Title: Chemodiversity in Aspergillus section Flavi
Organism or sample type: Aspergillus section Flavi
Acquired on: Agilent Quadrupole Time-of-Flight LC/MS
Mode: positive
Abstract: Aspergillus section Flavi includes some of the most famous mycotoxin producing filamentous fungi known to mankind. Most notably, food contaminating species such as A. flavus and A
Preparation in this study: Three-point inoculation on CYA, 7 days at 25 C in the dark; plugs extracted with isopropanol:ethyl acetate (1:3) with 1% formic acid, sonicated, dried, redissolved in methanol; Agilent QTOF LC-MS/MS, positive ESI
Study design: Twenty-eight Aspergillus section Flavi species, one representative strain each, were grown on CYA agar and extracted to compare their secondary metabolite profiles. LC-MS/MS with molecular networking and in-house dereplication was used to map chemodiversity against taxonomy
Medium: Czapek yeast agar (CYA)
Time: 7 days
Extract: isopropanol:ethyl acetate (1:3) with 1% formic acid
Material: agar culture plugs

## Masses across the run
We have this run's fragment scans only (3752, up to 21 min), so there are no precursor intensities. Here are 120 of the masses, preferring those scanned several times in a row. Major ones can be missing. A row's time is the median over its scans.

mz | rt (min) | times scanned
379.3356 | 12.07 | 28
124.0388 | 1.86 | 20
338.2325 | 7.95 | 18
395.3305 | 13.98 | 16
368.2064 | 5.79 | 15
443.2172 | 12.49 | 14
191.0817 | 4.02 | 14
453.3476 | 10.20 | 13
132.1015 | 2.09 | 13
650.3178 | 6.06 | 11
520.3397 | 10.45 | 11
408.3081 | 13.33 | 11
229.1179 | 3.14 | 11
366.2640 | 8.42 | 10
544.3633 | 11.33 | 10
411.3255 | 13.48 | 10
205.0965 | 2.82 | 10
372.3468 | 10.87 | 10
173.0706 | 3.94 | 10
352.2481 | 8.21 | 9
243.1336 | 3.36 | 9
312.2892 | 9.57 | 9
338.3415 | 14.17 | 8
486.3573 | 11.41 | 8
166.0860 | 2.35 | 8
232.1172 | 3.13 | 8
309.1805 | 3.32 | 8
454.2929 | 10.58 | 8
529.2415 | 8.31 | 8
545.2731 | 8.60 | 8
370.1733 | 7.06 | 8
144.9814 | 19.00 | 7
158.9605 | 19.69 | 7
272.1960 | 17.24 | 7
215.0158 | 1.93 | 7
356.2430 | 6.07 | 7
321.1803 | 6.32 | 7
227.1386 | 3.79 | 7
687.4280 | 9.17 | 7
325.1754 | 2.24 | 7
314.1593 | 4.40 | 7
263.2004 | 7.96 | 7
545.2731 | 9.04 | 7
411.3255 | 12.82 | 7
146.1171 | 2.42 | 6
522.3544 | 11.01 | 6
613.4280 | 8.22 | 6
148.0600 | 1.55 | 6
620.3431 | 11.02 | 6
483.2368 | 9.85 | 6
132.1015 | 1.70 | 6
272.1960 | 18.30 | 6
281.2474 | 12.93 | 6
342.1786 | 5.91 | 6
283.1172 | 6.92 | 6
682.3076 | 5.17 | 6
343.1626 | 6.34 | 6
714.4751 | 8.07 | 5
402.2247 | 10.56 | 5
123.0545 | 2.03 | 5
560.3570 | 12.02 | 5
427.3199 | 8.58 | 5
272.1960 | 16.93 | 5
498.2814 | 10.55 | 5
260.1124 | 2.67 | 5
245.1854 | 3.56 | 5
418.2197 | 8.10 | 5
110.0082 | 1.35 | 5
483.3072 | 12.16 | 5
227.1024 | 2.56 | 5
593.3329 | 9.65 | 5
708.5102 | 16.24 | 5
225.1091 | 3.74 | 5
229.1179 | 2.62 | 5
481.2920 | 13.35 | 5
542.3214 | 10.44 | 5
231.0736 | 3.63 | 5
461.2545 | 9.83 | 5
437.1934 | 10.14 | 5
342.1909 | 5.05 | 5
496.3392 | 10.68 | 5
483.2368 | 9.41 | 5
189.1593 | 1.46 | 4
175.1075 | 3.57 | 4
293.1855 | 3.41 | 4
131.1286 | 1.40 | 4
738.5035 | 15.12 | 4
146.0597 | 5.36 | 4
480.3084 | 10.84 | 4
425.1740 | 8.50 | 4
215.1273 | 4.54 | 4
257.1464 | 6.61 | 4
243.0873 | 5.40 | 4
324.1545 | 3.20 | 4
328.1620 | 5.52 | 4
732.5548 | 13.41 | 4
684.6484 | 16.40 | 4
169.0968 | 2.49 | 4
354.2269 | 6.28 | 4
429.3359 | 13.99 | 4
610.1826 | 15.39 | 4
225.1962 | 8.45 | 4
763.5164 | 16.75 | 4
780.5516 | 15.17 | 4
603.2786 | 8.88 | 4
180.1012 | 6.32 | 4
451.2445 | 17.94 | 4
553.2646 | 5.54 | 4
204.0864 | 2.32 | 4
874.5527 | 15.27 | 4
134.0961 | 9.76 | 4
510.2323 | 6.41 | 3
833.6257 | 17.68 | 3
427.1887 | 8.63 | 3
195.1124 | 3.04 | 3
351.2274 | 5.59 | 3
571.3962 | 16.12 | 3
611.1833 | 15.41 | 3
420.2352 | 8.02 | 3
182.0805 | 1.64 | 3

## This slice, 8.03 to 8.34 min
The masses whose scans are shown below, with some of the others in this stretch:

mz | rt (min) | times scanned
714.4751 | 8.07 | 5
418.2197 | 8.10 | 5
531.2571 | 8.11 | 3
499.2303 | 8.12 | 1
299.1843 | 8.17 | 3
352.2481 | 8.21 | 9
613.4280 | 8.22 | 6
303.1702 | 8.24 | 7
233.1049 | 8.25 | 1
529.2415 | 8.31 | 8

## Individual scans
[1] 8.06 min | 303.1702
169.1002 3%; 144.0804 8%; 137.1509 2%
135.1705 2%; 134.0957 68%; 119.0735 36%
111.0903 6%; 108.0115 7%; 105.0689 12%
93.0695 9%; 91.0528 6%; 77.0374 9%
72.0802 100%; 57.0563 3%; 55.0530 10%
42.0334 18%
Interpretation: The ion is C17H23N2O3+. (p = 0.94).
Peaks:
  m/z 42.0334 C2H4N+
  m/z 72.0802 C4H10N+
  m/z 77.0374 C6H5+
  m/z 93.0695 C7H9+
  m/z 105.0689 C8H9+
  m/z 119.0735 C8H9N+•
  m/z 134.0957 C9H12N+
  m/z 144.0804 C10H10N+

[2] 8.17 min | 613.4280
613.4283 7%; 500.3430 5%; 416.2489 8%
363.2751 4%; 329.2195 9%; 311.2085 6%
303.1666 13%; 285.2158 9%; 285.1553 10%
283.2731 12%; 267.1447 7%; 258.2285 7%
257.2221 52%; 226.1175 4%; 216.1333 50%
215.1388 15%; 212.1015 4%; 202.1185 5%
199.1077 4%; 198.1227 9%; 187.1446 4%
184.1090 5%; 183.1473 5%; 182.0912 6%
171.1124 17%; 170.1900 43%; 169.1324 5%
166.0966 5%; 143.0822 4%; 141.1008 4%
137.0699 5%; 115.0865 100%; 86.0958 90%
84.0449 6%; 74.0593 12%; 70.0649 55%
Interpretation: Tentative composition C30H57N6O7+. (p = 0.68).
Peaks:
  m/z 70.0649 C4H8N+
  m/z 74.0593 C3H8NO+
  m/z 84.0449 C4H6NO+
  m/z 86.0958 C5H12N+
  m/z 115.0865 C5H11N2O+
  m/z 137.0699 C7H9N2O+
  m/z 166.0966 C8H12N3O+
  m/z 169.1324 C9H17N2O+
  m/z 170.1900 C11H24N+
  m/z 171.1124 C8H15N2O2+
  m/z 182.0912 C8H12N3O2+
  m/z 198.1227 C9H16N3O2+
  m/z 202.1185 C8H16N3O3+
  m/z 215.1388 C10H19N2O3+
  m/z 216.1333 C9H18N3O3+
  m/z 257.2221 C14H29N2O2+
  m/z 258.2285 C12H28N5O+
  m/z 267.1447 C12H19N4O3+
  m/z 283.2731 C17H35N2O+
  m/z 285.1553 C12H21N4O4+
  m/z 285.2158 C15H29N2O3+
  m/z 303.1666 C12H23N4O5+
  m/z 416.2489 C18H34N5O6+
  m/z 500.3430 C24H46N5O6+
  m/z 613.4283 C30H57N6O7+ precursor

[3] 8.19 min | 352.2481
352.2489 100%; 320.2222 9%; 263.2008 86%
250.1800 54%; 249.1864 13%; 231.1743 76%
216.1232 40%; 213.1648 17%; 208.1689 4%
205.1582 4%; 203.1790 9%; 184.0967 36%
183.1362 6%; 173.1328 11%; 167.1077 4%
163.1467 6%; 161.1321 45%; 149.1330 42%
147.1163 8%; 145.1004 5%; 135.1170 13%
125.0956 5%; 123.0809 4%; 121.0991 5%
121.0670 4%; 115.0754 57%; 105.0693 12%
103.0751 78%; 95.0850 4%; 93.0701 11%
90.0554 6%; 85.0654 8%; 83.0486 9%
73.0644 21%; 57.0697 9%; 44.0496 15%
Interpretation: Tentatively CCCC=CC=CC=C(C)C1OCC(C)C(OC)C1OC(=O)C(C)N or a related isomer (C20H33NO4, [M+H]+). (p = 0.50).
Peaks:
  m/z 44.0496 C2H6N+
  m/z 57.0697 C4H9+
  m/z 73.0644 C4H9O+
  m/z 83.0486 C5H7O+
  m/z 85.0654 C5H9O+
  m/z 90.0554 C3H8NO2+
  m/z 93.0701 C7H9+
  m/z 95.0850 C7H11+
  m/z 103.0751 C5H11O2+
  m/z 105.0693 C8H9+
  m/z 115.0754 C6H11O2+
  m/z 123.0809 C8H11O+
  m/z 125.0956 C8H13O+
  m/z 135.1170 C10H15+
  m/z 145.1004 C11H13+
  m/z 147.1163 C11H15+
  m/z 149.1330 C11H17+
  m/z 161.1321 C12H17+
  m/z 173.1328 C13H17+
  m/z 184.0967 C9H14NO3+
  m/z 203.1790 C15H23+
  m/z 205.1582 C14H21O+
  m/z 208.1689 C13H22NO+
  m/z 216.1232 C10H18NO4+
  m/z 231.1743 C16H23O+
  m/z 250.1800 C15H24NO2+
  m/z 263.2008 C17H27O2+ (C3H7NO2 lost)
  m/z 320.2222 C19H30NO3+ (CH4O lost)
  m/z 352.2489 C20H34NO4+ precursor
Candidates for C20H33NO4 [M+H]+, with the chance of each:
  CCCC=CC=CC=C(C)C1OCC(C)C(OC)C1OC(=O)C(C)N: 18%
  CCCC=CC=CC=C(C)C1OCC(C)C(OC)C1OC(=O)CNC (in silico): 12%
  none of these: 70%

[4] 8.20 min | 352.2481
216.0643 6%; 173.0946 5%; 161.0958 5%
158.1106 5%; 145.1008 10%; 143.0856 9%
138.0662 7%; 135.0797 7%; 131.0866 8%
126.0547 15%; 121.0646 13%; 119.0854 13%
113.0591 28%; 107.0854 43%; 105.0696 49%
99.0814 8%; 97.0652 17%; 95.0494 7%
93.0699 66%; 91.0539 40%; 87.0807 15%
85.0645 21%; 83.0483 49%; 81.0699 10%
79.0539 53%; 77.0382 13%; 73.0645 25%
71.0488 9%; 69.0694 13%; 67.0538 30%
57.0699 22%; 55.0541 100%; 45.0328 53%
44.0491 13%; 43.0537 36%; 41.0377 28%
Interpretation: The ion is C20H34NO4+. (p = 1.00).
Peaks:
  m/z 41.0377 C3H5+
  m/z 43.0537 C3H7+
  m/z 44.0491 C2H6N+
  m/z 45.0328 C2H5O+
  m/z 55.0541 C4H7+
  m/z 57.0699 C4H9+
  m/z 67.0538 C5H7+
  m/z 69.0694 C5H9+
  m/z 71.0488 C4H7O+
  m/z 73.0645 C4H9O+
  m/z 77.0382 C6H5+
  m/z 79.0539 C6H7+
  m/z 81.0699 C6H9+
  m/z 83.0483 C5H7O+
  m/z 85.0645 C5H9O+
  m/z 87.0807 C5H11O+
  m/z 91.0539 C7H7+
  m/z 93.0699 C7H9+
  m/z 95.0494 C6H7O+
  m/z 97.0652 C6H9O+
  m/z 105.0696 C8H9+
  m/z 107.0854 C8H11+
  m/z 113.0591 C6H9O2+
  m/z 119.0854 C9H11+
  m/z 121.0646 C8H9O+
  m/z 126.0547 C6H8NO2+
  m/z 135.0797 C9H11O+
  m/z 143.0856 C11H11+
  m/z 145.1008 C11H13+
  m/z 161.0958 C11H13O+
  m/z 173.0946 C12H13O+

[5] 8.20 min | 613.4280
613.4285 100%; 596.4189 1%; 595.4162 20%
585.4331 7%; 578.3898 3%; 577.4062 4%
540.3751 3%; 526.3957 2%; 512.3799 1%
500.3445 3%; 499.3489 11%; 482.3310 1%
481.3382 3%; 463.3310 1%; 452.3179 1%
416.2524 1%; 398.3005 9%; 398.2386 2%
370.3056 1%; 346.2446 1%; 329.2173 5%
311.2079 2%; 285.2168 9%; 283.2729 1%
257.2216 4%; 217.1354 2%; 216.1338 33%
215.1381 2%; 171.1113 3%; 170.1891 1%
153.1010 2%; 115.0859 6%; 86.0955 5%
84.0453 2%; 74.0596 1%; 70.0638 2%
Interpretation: Neutral losses: H2O to 595.4162, CO to 585.4331, 2 H2O to 577.4062. Small ions: 115.0859 C5H11N2O+, 86.0955 C5H12N+. Candidate ion formulas, none certain: C30H57N6O7+ 0.15. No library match.

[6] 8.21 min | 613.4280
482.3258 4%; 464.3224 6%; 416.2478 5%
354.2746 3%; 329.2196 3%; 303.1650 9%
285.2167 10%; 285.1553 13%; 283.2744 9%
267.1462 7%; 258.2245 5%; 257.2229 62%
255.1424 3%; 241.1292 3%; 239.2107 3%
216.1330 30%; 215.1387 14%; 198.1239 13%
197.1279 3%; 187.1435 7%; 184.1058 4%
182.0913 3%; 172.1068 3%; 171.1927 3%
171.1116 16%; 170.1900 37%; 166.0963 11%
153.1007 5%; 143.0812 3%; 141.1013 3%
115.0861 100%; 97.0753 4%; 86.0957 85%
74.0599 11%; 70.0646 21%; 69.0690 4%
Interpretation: Tentative composition C30H57N6O7+. (p = 0.68).
Peaks:
  m/z 69.0690 C5H9+
  m/z 70.0646 C4H8N+
  m/z 74.0599 C3H8NO+
  m/z 86.0957 C5H12N+
  m/z 115.0861 C5H11N2O+
  m/z 166.0963 C8H12N3O+
  m/z 170.1900 C11H24N+
  m/z 171.1116 C8H15N2O2+
  m/z 187.1435 C9H19N2O2+
  m/z 198.1239 C9H16N3O2+
  m/z 215.1387 C10H19N2O3+
  m/z 216.1330 C9H18N3O3+
  m/z 257.2229 C14H29N2O2+
  m/z 283.2744 C17H35N2O+
  m/z 285.1553 C12H21N4O4+
  m/z 285.2167 C15H29N2O3+
  m/z 303.1650 C12H23N4O5+
  m/z 416.2478 C18H34N5O6+
  m/z 464.3224 C24H42N5O4+

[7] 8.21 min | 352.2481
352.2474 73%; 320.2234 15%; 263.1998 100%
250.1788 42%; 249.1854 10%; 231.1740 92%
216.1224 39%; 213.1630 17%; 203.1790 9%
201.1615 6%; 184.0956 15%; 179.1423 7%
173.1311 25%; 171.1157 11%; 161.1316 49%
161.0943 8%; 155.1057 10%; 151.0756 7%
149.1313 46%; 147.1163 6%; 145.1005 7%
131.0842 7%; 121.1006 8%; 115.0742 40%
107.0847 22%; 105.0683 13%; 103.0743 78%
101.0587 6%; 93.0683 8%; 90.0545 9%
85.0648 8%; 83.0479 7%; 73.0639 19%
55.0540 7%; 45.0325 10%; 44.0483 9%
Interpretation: Tentatively CCCC=CC=CC=C(C)C1OCC(C)C(OC)C1OC(=O)C(C)N or a related isomer (C20H33NO4, [M+H]+). (p = 0.50). Class: Carboxylic acids and derivatives.
Peaks:
  m/z 45.0325 C2H5O+
  m/z 55.0540 C4H7+
  m/z 73.0639 C4H9O+
  m/z 83.0479 C5H7O+
  m/z 85.0648 C5H9O+
  m/z 90.0545 C3H8NO2+
  m/z 101.0587 C5H9O2+
  m/z 103.0743 C5H11O2+
  m/z 107.0847 C8H11+
  m/z 115.0742 C6H11O2+
  m/z 121.1006 C9H13+
  m/z 145.1005 C11H13+
  m/z 147.1163 C11H15+
  m/z 149.1313 C11H17+
  m/z 151.0756 C9H11O2+
  m/z 155.1057 C9H15O2+
  m/z 161.1316 C12H17+
  m/z 171.1157 C13H15+
  m/z 173.1311 C13H17+
  m/z 179.1423 C12H19O+
  m/z 184.0956 C9H14NO3+
  m/z 203.1790 C15H23+
  m/z 216.1224 C10H18NO4+
  m/z 231.1740 C16H23O+
  m/z 249.1854 C16H25O2+
  m/z 250.1788 C15H24NO2+
  m/z 263.1998 C17H27O2+ (C3H7NO2 lost)
  m/z 352.2474 C20H34NO4+ precursor
Candidates for C20H33NO4 [M+H]+, with the chance of each:
  CCCC=CC=CC=C(C)C1OCC(C)C(OC)C1OC(=O)C(C)N: 18%
  CCCC=CC=CC=C(C)C1OCC(C)C(OC)C1OC(=O)CNC (in silico): 12%
  none of these: 70%

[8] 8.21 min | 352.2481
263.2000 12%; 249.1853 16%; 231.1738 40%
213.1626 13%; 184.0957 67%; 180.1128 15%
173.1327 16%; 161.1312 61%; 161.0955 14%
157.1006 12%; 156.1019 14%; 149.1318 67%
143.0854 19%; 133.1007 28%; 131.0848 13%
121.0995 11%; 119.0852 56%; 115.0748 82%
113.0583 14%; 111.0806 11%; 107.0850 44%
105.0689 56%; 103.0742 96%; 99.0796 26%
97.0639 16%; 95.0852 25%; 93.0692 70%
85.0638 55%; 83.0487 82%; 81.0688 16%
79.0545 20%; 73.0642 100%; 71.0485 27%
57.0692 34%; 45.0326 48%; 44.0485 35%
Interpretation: The ion is C20H34NO4+. (p = 0.96).
Peaks:
  m/z 44.0485 C2H6N+
  m/z 45.0326 C2H5O+
  m/z 57.0692 C4H9+
  m/z 71.0485 C4H7O+
  m/z 73.0642 C4H9O+
  m/z 79.0545 C6H7+
  m/z 81.0688 C6H9+
  m/z 83.0487 C5H7O+
  m/z 85.0638 C5H9O+
  m/z 93.0692 C7H9+
  m/z 95.0852 C7H11+
  m/z 97.0639 C6H9O+
  m/z 99.0796 C6H11O+
  m/z 103.0742 C5H11O2+
  m/z 105.0689 C8H9+
  m/z 107.0850 C8H11+
  m/z 111.0806 C7H11O+
  m/z 115.0748 C6H11O2+
  m/z 119.0852 C9H11+
  m/z 131.0848 C10H11+
  m/z 133.1007 C10H13+
  m/z 143.0854 C11H11+
  m/z 149.1318 C11H17+
  m/z 156.1019 C8H14NO2+
  m/z 157.1006 C12H13+
  m/z 161.0955 C11H13O+
  m/z 161.1312 C12H17+
  m/z 173.1327 C13H17+
  m/z 184.0957 C9H14NO3+
  m/z 231.1738 C16H23O+
  m/z 249.1853 C16H25O2+
  m/z 263.2000 C17H27O2+ (C3H7NO2 lost)

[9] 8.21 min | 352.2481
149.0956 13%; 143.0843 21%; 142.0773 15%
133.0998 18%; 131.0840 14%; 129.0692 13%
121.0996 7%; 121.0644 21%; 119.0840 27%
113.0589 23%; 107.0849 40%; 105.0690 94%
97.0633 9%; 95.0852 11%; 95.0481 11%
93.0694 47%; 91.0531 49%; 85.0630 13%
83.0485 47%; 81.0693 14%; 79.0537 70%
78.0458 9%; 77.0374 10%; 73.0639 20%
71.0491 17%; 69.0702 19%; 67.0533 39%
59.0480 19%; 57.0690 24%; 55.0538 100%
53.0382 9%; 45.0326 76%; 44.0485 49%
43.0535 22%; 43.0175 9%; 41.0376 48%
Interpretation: The ion is C20H34NO4+. (p = 1.00).
Peaks:
  m/z 41.0376 C3H5+
  m/z 43.0175 C2H3O+
  m/z 43.0535 C3H7+
  m/z 44.0485 C2H6N+
  m/z 45.0326 C2H5O+
  m/z 53.0382 C4H5+
  m/z 55.0538 C4H7+
  m/z 57.0690 C4H9+
  m/z 59.0480 C3H7O+
  m/z 67.0533 C5H7+
  m/z 69.0702 C5H9+
  m/z 71.0491 C4H7O+
  m/z 73.0639 C4H9O+
  m/z 77.0374 C6H5+
  m/z 79.0537 C6H7+
  m/z 81.0693 C6H9+
  m/z 83.0485 C5H7O+
  m/z 91.0531 C7H7+
  m/z 93.0694 C7H9+
  m/z 95.0481 C6H7O+
  m/z 95.0852 C7H11+
  m/z 105.0690 C8H9+
  m/z 107.0849 C8H11+
  m/z 113.0589 C6H9O2+
  m/z 121.0644 C8H9O+
  m/z 129.0692 C10H9+
  m/z 142.0773 C11H10+•
  m/z 143.0843 C11H11+
  m/z 149.0956 C10H13O+

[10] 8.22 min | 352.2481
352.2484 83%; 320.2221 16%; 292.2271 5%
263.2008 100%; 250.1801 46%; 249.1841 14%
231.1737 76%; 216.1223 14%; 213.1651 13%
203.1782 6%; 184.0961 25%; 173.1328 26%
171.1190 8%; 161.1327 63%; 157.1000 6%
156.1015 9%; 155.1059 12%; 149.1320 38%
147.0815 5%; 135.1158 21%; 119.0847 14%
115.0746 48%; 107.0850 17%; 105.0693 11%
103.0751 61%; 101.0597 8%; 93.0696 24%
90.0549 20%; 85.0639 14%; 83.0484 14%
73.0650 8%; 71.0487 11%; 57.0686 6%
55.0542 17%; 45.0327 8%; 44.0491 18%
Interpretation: Tentative composition C20H34NO4+. (p = 0.87).
Peaks:
  m/z 44.0491 C2H6N+
  m/z 45.0327 C2H5O+
  m/z 55.0542 C4H7+
  m/z 71.0487 C4H7O+
  m/z 73.0650 C4H9O+
  m/z 83.0484 C5H7O+
  m/z 85.0639 C5H9O+
  m/z 90.0549 C3H8NO2+
  m/z 93.0696 C7H9+
  m/z 101.0597 C5H9O2+
  m/z 103.0751 C5H11O2+
  m/z 105.0693 C8H9+
  m/z 107.0850 C8H11+
  m/z 115.0746 C6H11O2+
  m/z 119.0847 C9H11+
  m/z 135.1158 C10H15+
  m/z 149.1320 C11H17+
  m/z 155.1059 C9H15O2+
  m/z 156.1015 C8H14NO2+
  m/z 157.1000 C12H13+
  m/z 161.1327 C12H17+
  m/z 173.1328 C13H17+
  m/z 184.0961 C9H14NO3+
  m/z 203.1782 C15H23+
  m/z 216.1223 C10H18NO4+
  m/z 231.1737 C16H23O+
  m/z 249.1841 C16H25O2+
  m/z 250.1801 C15H24NO2+
  m/z 263.2008 C17H27O2+ (C3H7NO2 lost)
  m/z 292.2271 C18H30NO2+ (C2H4O2 lost)
  m/z 320.2221 C19H30NO3+ (CH4O lost)
  m/z 352.2484 C20H34NO4+ precursor

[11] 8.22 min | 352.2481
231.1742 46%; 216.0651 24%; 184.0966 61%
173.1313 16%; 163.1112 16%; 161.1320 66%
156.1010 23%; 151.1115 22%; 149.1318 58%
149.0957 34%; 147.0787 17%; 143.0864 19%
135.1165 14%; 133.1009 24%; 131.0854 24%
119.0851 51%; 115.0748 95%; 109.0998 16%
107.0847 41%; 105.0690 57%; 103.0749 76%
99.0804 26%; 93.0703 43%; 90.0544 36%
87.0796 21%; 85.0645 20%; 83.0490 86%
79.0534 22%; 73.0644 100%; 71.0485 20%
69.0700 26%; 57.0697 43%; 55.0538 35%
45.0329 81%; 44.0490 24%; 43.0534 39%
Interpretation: The ion is C20H34NO4+. (p = 0.96). Class: Carboxylic acids and derivatives.
Peaks:
  m/z 43.0534 C3H7+
  m/z 44.0490 C2H6N+
  m/z 45.0329 C2H5O+
  m/z 55.0538 C4H7+
  m/z 57.0697 C4H9+
  m/z 69.0700 C5H9+
  m/z 71.0485 C4H7O+
  m/z 73.0644 C4H9O+
  m/z 79.0534 C6H7+
  m/z 83.0490 C5H7O+
  m/z 85.0645 C5H9O+
  m/z 87.0796 C5H11O+
  m/z 90.0544 C3H8NO2+
  m/z 93.0703 C7H9+
  m/z 99.0804 C6H11O+
  m/z 103.0749 C5H11O2+
  m/z 105.0690 C8H9+
  m/z 107.0847 C8H11+
  m/z 115.0748 C6H11O2+
  m/z 119.0851 C9H11+
  m/z 131.0854 C10H11+
  m/z 133.1009 C10H13+
  m/z 135.1165 C10H15+
  m/z 149.0957 C10H13O+
  m/z 149.1318 C11H17+
  m/z 151.1115 C10H15O+
  m/z 156.1010 C8H14NO2+
  m/z 161.1320 C12H17+
  m/z 163.1112 C11H15O+
  m/z 173.1313 C13H17+
  m/z 184.0966 C9H14NO3+
  m/z 231.1742 C16H23O+

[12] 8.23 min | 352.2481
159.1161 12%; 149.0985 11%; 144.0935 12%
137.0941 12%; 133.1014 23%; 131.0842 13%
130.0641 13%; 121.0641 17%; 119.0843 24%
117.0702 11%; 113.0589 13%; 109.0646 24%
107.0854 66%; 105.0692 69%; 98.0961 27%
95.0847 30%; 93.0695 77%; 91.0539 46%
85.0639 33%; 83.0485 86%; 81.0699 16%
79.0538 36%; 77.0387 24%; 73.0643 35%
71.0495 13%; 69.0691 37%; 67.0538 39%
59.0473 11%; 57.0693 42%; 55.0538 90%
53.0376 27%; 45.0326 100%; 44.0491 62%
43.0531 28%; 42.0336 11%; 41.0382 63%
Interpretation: The ion is C20H34NO4+. (p = 1.00).
Peaks:
  m/z 41.0382 C3H5+
  m/z 42.0336 C2H4N+
  m/z 43.0531 C3H7+
  m/z 44.0491 C2H6N+
  m/z 45.0326 C2H5O+
  m/z 53.0376 C4H5+
  m/z 55.0538 C4H7+
  m/z 57.0693 C4H9+
  m/z 67.0538 C5H7+
  m/z 69.0691 C5H9+
  m/z 71.0495 C4H7O+
  m/z 73.0643 C4H9O+
  m/z 77.0387 C6H5+
  m/z 79.0538 C6H7+
  m/z 81.0699 C6H9+
  m/z 83.0485 C5H7O+
  m/z 85.0639 C5H9O+
  m/z 91.0539 C7H7+
  m/z 93.0695 C7H9+
  m/z 95.0847 C7H11+
  m/z 98.0961 C6H12N+
  m/z 105.0692 C8H9+
  m/z 107.0854 C8H11+
  m/z 109.0646 C7H9O+
  m/z 113.0589 C6H9O2+
  m/z 117.0702 C9H9+
  m/z 119.0843 C9H11+
  m/z 121.0641 C8H9O+
  m/z 130.0641 C9H8N+
  m/z 133.1014 C10H13+
  m/z 144.0935 C11H12+•
  m/z 159.1161 C12H15+

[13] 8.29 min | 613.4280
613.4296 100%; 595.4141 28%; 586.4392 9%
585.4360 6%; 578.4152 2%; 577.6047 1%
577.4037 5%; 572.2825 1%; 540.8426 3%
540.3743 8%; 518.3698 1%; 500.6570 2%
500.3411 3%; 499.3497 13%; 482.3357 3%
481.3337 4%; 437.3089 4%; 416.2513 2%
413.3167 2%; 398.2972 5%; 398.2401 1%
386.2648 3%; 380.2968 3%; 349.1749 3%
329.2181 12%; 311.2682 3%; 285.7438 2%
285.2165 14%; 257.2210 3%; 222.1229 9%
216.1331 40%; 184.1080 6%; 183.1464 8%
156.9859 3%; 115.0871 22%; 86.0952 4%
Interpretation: Small ions: 115.0871 C5H11N2O+. Candidate ion formulas, none certain: C30H57N6O7+ 0.13. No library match.

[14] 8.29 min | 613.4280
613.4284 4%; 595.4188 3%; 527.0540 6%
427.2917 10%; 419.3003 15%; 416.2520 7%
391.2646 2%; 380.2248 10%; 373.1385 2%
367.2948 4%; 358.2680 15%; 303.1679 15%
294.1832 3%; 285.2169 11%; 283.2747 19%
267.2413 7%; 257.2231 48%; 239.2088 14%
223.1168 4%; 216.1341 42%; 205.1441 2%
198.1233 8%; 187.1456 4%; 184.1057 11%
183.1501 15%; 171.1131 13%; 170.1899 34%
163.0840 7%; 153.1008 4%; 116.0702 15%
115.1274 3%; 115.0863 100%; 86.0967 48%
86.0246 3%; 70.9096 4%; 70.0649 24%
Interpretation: Tentative composition C30H57N6O7+. (p = 0.68).
Peaks:
  m/z 70.0649 C4H8N+
  m/z 86.0967 C5H12N+
  m/z 115.0863 C5H11N2O+
  m/z 116.0702 C5H10NO2+
  m/z 170.1899 C11H24N+
  m/z 171.1131 C8H15N2O2+
  m/z 184.1057 C6H12N6O+•
  m/z 198.1233 C9H16N3O2+
  m/z 216.1341 C9H18N3O3+
  m/z 223.1168 C9H19O6+
  m/z 257.2231 C14H29N2O2+
  m/z 267.2413 C16H31N2O+
  m/z 283.2747 C17H35N2O+
  m/z 285.2169 C15H29N2O3+
  m/z 358.2680 C18H36N3O4+
  m/z 613.4284 C30H57N6O7+ precursor

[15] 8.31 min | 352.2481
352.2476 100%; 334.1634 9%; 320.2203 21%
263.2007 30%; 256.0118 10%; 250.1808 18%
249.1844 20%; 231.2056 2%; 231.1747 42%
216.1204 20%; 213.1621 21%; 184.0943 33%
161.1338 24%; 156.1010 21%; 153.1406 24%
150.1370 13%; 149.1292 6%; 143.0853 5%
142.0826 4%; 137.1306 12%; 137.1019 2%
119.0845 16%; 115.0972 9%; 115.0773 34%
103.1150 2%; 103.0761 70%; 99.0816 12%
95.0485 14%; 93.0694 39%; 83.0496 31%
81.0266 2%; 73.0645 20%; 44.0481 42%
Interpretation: Likely formula C20H33NO4 ([M+H]+, ion C20H34NO4+).

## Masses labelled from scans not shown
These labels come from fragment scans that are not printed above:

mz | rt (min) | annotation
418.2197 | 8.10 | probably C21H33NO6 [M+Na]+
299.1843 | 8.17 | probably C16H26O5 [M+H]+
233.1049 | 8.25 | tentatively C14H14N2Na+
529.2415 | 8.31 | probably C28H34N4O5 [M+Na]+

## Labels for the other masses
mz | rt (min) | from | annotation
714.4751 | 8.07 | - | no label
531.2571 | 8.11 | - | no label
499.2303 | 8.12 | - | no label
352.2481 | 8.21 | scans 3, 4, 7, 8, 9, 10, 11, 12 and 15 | tentatively CCCC=CC=CC=C(C)C1OCC(C)C(OC)C1OC(=O)C(C)N or an isomer, C20H33NO4 [M+H]+
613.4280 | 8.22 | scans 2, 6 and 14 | tentatively C30H57N6O7+
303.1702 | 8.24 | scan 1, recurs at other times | C17H23N2O3+ (perhaps background, or a peak's tail)